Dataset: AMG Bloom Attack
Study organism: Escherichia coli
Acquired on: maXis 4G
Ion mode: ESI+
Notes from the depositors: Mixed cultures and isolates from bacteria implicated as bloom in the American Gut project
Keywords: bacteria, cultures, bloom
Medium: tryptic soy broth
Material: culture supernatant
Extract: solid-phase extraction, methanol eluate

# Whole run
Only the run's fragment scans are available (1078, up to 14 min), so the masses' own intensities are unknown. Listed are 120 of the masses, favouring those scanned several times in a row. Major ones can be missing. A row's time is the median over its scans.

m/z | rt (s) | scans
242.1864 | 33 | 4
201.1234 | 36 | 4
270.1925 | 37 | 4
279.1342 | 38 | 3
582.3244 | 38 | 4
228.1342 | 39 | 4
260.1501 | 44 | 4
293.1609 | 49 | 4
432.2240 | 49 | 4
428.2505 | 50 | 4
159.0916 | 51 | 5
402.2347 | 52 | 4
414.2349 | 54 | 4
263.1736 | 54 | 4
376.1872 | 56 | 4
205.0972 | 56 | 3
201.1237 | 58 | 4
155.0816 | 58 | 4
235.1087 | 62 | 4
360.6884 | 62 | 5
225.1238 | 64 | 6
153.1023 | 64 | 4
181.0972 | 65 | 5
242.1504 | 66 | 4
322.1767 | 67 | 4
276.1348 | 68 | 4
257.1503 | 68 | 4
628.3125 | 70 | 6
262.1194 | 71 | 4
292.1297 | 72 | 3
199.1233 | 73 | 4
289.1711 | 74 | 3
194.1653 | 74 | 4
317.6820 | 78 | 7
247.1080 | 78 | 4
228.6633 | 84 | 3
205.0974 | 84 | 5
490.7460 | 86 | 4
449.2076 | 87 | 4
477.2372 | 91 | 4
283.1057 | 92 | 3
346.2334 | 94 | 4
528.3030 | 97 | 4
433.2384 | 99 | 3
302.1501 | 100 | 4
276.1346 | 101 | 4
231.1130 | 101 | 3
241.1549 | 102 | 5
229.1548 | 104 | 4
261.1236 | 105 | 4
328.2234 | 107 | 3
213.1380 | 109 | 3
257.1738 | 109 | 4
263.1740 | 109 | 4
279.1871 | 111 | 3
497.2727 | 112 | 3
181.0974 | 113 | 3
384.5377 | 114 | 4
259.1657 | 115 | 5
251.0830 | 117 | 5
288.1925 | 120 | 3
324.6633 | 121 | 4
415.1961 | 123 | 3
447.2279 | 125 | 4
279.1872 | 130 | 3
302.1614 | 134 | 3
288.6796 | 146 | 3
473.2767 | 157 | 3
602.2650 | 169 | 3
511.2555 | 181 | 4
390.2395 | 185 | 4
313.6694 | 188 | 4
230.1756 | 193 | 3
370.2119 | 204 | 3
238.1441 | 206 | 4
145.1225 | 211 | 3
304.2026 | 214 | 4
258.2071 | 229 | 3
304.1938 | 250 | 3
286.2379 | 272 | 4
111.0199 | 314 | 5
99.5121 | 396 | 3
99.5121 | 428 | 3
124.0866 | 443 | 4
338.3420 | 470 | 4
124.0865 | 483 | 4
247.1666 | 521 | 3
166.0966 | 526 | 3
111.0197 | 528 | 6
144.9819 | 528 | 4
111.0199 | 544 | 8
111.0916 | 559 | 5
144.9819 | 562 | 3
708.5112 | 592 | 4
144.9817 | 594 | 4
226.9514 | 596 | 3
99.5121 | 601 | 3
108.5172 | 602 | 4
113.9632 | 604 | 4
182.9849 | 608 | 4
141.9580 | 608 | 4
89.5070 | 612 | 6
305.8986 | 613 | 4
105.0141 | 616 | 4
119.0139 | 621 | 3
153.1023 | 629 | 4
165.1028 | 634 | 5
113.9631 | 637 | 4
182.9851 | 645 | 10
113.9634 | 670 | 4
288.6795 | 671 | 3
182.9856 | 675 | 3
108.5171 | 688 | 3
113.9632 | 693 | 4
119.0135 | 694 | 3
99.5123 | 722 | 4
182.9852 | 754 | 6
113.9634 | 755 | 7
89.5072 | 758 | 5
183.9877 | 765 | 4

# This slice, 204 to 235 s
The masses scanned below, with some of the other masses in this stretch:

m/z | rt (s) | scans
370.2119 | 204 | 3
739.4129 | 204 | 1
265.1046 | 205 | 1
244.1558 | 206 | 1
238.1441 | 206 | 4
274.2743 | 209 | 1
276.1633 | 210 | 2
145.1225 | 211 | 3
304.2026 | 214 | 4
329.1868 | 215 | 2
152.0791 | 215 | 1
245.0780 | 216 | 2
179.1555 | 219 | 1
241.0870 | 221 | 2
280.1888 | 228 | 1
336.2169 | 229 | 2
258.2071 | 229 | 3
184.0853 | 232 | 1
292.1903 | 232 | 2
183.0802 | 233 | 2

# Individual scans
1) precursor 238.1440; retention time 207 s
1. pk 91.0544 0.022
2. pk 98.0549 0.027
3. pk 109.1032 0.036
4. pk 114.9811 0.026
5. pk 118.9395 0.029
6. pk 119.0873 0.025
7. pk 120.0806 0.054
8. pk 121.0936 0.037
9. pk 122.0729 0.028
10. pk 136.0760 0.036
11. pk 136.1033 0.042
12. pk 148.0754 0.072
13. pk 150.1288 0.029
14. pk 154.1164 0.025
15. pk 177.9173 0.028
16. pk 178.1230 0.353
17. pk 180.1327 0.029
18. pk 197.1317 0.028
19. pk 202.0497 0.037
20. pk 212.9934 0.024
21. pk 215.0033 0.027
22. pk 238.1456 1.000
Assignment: C13H20NO3+; most likely C13H19NO3 as [M+H]+. No structure assigned.
Annotated peaks:
- 91.0544: C7H7+
- 120.0806: C8H10N+
- 136.0760: C8H10NO+
- 148.0754: C9H10NO+ (C4H10O2 lost)
- 150.1288: C10H16N+ (C3H4O3 lost)
- 178.1230: C11H16NO+ (C2H4O2 lost)
- 238.1456: C13H20NO3+ precursor

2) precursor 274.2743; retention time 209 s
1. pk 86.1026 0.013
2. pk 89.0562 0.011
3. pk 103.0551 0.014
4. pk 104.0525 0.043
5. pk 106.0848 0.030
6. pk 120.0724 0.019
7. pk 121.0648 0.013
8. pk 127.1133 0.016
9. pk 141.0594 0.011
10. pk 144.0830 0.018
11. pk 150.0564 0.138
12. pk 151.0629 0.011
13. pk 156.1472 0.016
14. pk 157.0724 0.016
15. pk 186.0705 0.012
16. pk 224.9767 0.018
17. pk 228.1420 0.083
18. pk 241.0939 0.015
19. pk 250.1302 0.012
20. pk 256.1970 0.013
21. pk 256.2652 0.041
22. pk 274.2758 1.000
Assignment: Ion formula probably C16H36NO2+.

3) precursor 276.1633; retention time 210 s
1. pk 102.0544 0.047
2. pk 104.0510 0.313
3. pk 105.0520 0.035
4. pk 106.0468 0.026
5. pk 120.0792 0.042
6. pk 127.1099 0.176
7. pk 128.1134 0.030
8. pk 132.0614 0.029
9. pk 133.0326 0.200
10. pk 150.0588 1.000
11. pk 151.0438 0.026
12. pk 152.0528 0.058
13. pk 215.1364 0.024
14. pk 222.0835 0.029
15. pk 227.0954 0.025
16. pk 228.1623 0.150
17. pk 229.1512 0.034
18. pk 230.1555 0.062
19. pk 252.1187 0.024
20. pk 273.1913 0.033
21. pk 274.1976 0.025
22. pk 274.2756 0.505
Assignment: [M+H]+ of C13H25NO3S, probably Met-C8:0, CCCCCCCC(=O)NC(CCSC)C(=O)O. Likely class: Carboxylic acids and derivatives.
Possible structures for C13H25NO3S [M+H]+ (probability):
- Met-C8:0, CCCCCCCC(=O)NC(CCSC)C(=O)O: 77%
- other: 23%
Annotated peaks:
- 102.0544: C4H8NO2+
- 104.0510: C4H10NS+
- 120.0792: C8H10N+
- 127.1099: C8H15O+
- 133.0326: C5H9O2S+
- 150.0588: C5H12NO2S+
- 230.1555: C12H24NOS+ (CH2O2 lost)

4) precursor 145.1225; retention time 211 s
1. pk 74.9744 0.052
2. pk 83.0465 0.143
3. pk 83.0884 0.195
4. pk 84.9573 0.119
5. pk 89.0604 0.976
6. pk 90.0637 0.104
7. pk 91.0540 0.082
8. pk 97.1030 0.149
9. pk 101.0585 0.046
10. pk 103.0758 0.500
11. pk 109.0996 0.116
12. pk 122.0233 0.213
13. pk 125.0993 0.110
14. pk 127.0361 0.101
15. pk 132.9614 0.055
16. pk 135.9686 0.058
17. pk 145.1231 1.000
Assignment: C8H17O2+; most likely C8H16O2 as [M+H]+. No structure assigned. Likely class: Fatty Acyls. A better scan would help confirm this.
Possible structures for C8H16O2 [M+H]+ (probability):
- octanoate, CCCCCCCC(=O)O: 41%
- 6-Methylheptanoic acid, CC(C)CCCCC(=O)O: 8%
- Methyl heptanoate, CCCCCCC(=O)OC: 5%
- 2-Methylheptanoic acid, CCCCCC(C)C(=O)O: 4%
- 5-Methylheptanoic acid, CCC(C)CCCC(=O)O: 4%
- other: 38%
Annotated peaks:
- 101.0585: C5H9O2+ (C3H8 lost)
- 103.0758: C5H11O2+ (C3H6 lost)
- 109.0996: C8H13+ (2 H2O lost)
- 145.1231: C8H17O2+ precursor

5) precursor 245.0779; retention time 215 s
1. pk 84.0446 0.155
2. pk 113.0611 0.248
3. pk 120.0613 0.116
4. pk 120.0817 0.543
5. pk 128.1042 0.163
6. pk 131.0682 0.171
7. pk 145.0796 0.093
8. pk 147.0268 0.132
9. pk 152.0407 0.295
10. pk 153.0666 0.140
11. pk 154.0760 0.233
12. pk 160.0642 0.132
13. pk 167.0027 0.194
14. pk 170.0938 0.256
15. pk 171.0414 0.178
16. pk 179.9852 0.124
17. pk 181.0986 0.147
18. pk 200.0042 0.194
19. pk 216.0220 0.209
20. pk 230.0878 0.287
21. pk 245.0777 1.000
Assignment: Low-mass fragments fit 113.0611 C6H9O2+, 84.0446 C4H6NO+.

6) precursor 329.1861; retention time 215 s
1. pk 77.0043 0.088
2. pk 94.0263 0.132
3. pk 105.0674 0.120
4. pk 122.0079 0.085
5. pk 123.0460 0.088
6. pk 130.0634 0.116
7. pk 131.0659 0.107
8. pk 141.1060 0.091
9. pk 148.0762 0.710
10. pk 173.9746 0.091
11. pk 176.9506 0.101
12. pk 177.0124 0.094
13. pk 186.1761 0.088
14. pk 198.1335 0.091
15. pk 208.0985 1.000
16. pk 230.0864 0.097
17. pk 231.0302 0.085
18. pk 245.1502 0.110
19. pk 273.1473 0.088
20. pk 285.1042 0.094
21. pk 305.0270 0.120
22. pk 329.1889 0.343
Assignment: Ion formula probably C19H25N2O3+.
Annotated peaks:
- 130.0634: C9H8N+
- 148.0762: C9H10NO+
- 273.1473: C17H21O3+ (C2H4N2 lost)
- 329.1889: C19H25N2O3+ precursor

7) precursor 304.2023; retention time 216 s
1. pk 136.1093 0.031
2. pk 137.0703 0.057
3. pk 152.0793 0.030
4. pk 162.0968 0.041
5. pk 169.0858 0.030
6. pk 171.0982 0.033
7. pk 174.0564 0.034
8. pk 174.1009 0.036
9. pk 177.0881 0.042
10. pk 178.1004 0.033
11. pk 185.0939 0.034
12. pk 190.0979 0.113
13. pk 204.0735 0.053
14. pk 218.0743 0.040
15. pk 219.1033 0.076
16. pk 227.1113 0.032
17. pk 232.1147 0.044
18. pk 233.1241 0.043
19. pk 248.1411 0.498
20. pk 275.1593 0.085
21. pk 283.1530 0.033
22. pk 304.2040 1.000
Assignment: Ion formula probably C17H26N3O2+. A better scan would help confirm this.
Annotated peaks:
- 136.1093: C4H14N3O2+
- 137.0703: C7H9N2O+
- 174.0564: C10H8NO2+
- 174.1009: C10H12N3+
- 190.0979: C10H12N3O+
- 248.1411: C13H18N3O2+ (C4H8 lost)
- 304.2040: C17H26N3O2+ precursor

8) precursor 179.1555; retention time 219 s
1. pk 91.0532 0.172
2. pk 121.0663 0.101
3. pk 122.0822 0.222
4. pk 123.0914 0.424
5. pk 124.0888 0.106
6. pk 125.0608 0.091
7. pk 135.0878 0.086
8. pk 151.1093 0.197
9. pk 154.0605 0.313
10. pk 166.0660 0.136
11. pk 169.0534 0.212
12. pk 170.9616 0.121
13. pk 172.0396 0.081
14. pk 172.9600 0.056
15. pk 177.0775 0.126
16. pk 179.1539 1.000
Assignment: The ion is C11H19N2+. A better scan would help confirm this.

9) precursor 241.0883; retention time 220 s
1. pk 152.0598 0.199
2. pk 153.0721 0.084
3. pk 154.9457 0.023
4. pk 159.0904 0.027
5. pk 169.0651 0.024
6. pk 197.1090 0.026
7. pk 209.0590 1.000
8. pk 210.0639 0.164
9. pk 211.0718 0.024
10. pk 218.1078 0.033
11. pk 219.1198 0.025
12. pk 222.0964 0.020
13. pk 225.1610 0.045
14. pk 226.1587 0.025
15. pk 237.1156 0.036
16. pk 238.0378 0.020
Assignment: C15H13O3+; most likely C15H12O3 as [M+H]+. No structure assigned. A better scan would help confirm this.
Possible structures for C15H12O3 [M+H]+ (probability):
- Methyl 2-benzoylbenzoate, COC(=O)c1ccccc1C(=O)c1ccccc1: 32%
- other: 68%
Annotated peaks:
- 209.0590: C14H9O2+ (CH4O lost)

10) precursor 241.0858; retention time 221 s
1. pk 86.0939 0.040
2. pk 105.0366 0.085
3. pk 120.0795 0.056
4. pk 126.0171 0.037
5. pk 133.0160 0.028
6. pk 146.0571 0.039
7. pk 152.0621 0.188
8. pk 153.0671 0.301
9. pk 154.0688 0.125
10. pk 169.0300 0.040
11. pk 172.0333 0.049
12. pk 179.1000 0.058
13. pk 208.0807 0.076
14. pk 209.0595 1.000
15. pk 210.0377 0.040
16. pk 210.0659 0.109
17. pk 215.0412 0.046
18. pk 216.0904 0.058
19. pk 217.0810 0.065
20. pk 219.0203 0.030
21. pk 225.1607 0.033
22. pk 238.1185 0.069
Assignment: C15H13O3+; most likely C15H12O3 as [M+H]+. No structure assigned. A better scan would help confirm this.
Possible structures for C15H12O3 [M+H]+ (probability):
- Methyl 2-benzoylbenzoate, COC(=O)c1ccccc1C(=O)c1ccccc1: 31%
- methyl 2H-benzo[f]isochromene-7-carboxylate, COC(=O)c1cccc2c3c(ccc12)=COCC=3: 7%
- other: 62%
Annotated peaks:
- 209.0595: C14H9O2+ (CH4O lost)

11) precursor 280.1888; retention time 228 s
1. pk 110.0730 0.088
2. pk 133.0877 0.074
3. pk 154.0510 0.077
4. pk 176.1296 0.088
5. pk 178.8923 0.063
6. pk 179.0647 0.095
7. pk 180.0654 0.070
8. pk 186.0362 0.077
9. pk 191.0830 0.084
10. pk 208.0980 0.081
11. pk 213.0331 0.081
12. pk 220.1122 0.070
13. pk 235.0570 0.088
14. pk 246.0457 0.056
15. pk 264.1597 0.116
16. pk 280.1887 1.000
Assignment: The ion is C14H27NNaO3+. Another ion of the same compound would help confirm this.

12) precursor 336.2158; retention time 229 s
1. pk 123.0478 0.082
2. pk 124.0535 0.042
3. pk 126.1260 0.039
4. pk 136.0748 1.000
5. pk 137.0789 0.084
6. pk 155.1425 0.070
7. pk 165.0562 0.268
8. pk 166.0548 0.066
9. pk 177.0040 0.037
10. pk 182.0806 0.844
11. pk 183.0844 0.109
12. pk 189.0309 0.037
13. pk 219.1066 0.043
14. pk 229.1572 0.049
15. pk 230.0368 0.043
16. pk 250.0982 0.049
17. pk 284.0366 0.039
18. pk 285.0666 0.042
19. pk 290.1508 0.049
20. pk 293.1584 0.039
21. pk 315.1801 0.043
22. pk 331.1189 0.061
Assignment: [M+H]+ of C19H29NO4, probably C10:0 N-Acyl Tyrosine, CCCCCCCCCC(=O)NC(Cc1ccc(O)cc1)C(=O)O. Likely class: Carboxylic acids and derivatives.
Possible structures for C19H29NO4 [M+H]+ (probability):
- C10:0 N-Acyl Tyrosine, CCCCCCCCCC(=O)NC(Cc1ccc(O)cc1)C(=O)O: 72%
- other: 28%
Annotated peaks:
- 136.0748: C8H10NO+ tyrosine immonium
- 155.1425: C10H19O+
- 182.0806: C9H12NO3+
- 229.1572: C16H21O+

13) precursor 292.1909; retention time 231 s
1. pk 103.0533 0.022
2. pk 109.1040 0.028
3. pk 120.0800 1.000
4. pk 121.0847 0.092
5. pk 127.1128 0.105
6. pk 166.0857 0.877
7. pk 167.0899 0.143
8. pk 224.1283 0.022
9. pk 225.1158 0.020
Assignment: [M+H]+ of C17H25NO3; best candidate, uncertain: Phe-C8:0, CCCCCCCC(=O)NC(Cc1ccccc1)C(=O)O. Likely class: Carboxylic acids and derivatives.
Possible structures for C17H25NO3 [M+H]+ (probability):
- Phe-C8:0, CCCCCCCC(=O)NC(Cc1ccccc1)C(=O)O: 70%
- other: 30%
Annotated peaks:
- 120.0800: C8H10N+
- 127.1128: C8H15O+
- 166.0857: C9H12NO2+

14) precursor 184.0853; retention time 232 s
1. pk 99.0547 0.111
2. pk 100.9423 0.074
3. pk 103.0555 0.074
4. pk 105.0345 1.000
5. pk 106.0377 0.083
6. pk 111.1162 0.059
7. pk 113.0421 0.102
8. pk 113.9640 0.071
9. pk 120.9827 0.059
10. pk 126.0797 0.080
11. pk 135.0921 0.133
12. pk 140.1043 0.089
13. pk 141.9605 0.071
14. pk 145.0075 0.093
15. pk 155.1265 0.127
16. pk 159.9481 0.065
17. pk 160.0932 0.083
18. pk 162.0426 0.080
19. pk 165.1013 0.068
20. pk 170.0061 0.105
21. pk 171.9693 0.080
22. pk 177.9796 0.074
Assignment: Ion formula probably C13H11O+. The selected precursor is its M+1 isotope peak.

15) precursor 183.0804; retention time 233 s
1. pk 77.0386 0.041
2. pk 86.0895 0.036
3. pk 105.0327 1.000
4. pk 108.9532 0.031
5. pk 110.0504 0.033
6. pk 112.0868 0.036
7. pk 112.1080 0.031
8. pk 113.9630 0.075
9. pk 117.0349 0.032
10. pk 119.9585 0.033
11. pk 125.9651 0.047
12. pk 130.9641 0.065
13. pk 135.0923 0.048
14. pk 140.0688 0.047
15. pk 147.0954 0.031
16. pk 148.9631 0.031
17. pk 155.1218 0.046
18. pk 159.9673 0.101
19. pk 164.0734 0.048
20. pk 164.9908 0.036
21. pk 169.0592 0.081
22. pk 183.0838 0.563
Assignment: Ranked ion formulas (unconfirmed): C13H11O+, score 0.27. Precursor loses C6H6 to 105.0327.

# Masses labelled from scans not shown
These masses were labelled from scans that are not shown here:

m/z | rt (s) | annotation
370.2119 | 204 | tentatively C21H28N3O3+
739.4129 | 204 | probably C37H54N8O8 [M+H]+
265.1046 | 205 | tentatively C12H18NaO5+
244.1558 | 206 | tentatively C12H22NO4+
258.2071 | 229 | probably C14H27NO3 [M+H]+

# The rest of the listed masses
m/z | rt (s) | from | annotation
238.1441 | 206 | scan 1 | probably C13H19NO3 [M+H]+
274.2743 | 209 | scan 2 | tentatively C16H36NO2+
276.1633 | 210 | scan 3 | likely Met-C8:0, C13H25NO3S [M+H]+
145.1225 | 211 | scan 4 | probably C8H16O2 [M+H]+
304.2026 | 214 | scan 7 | tentatively C17H26N3O2+
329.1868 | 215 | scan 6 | tentatively C19H25N2O3+
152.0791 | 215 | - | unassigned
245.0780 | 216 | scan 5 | unassigned
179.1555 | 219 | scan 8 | probably C11H19N2+
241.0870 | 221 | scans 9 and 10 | probably C15H12O3 [M+H]+
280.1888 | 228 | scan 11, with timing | probably [M+Na]+ of the molecule that gives 258.2071 (C14H27NO3)
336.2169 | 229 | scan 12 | likely C10:0 N-Acyl Tyrosine, C19H29NO4 [M+H]+
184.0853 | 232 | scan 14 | perhaps an isotope peak of C13H11O+
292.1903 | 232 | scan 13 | tentatively Phe-C8:0, C17H25NO3 [M+H]+
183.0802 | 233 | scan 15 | unassigned

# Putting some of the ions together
- At 229 s, 2 masses probably come from one molecule, C14H27NO3: 258.2071 [M+H]+ and 280.1888 [M+Na]+.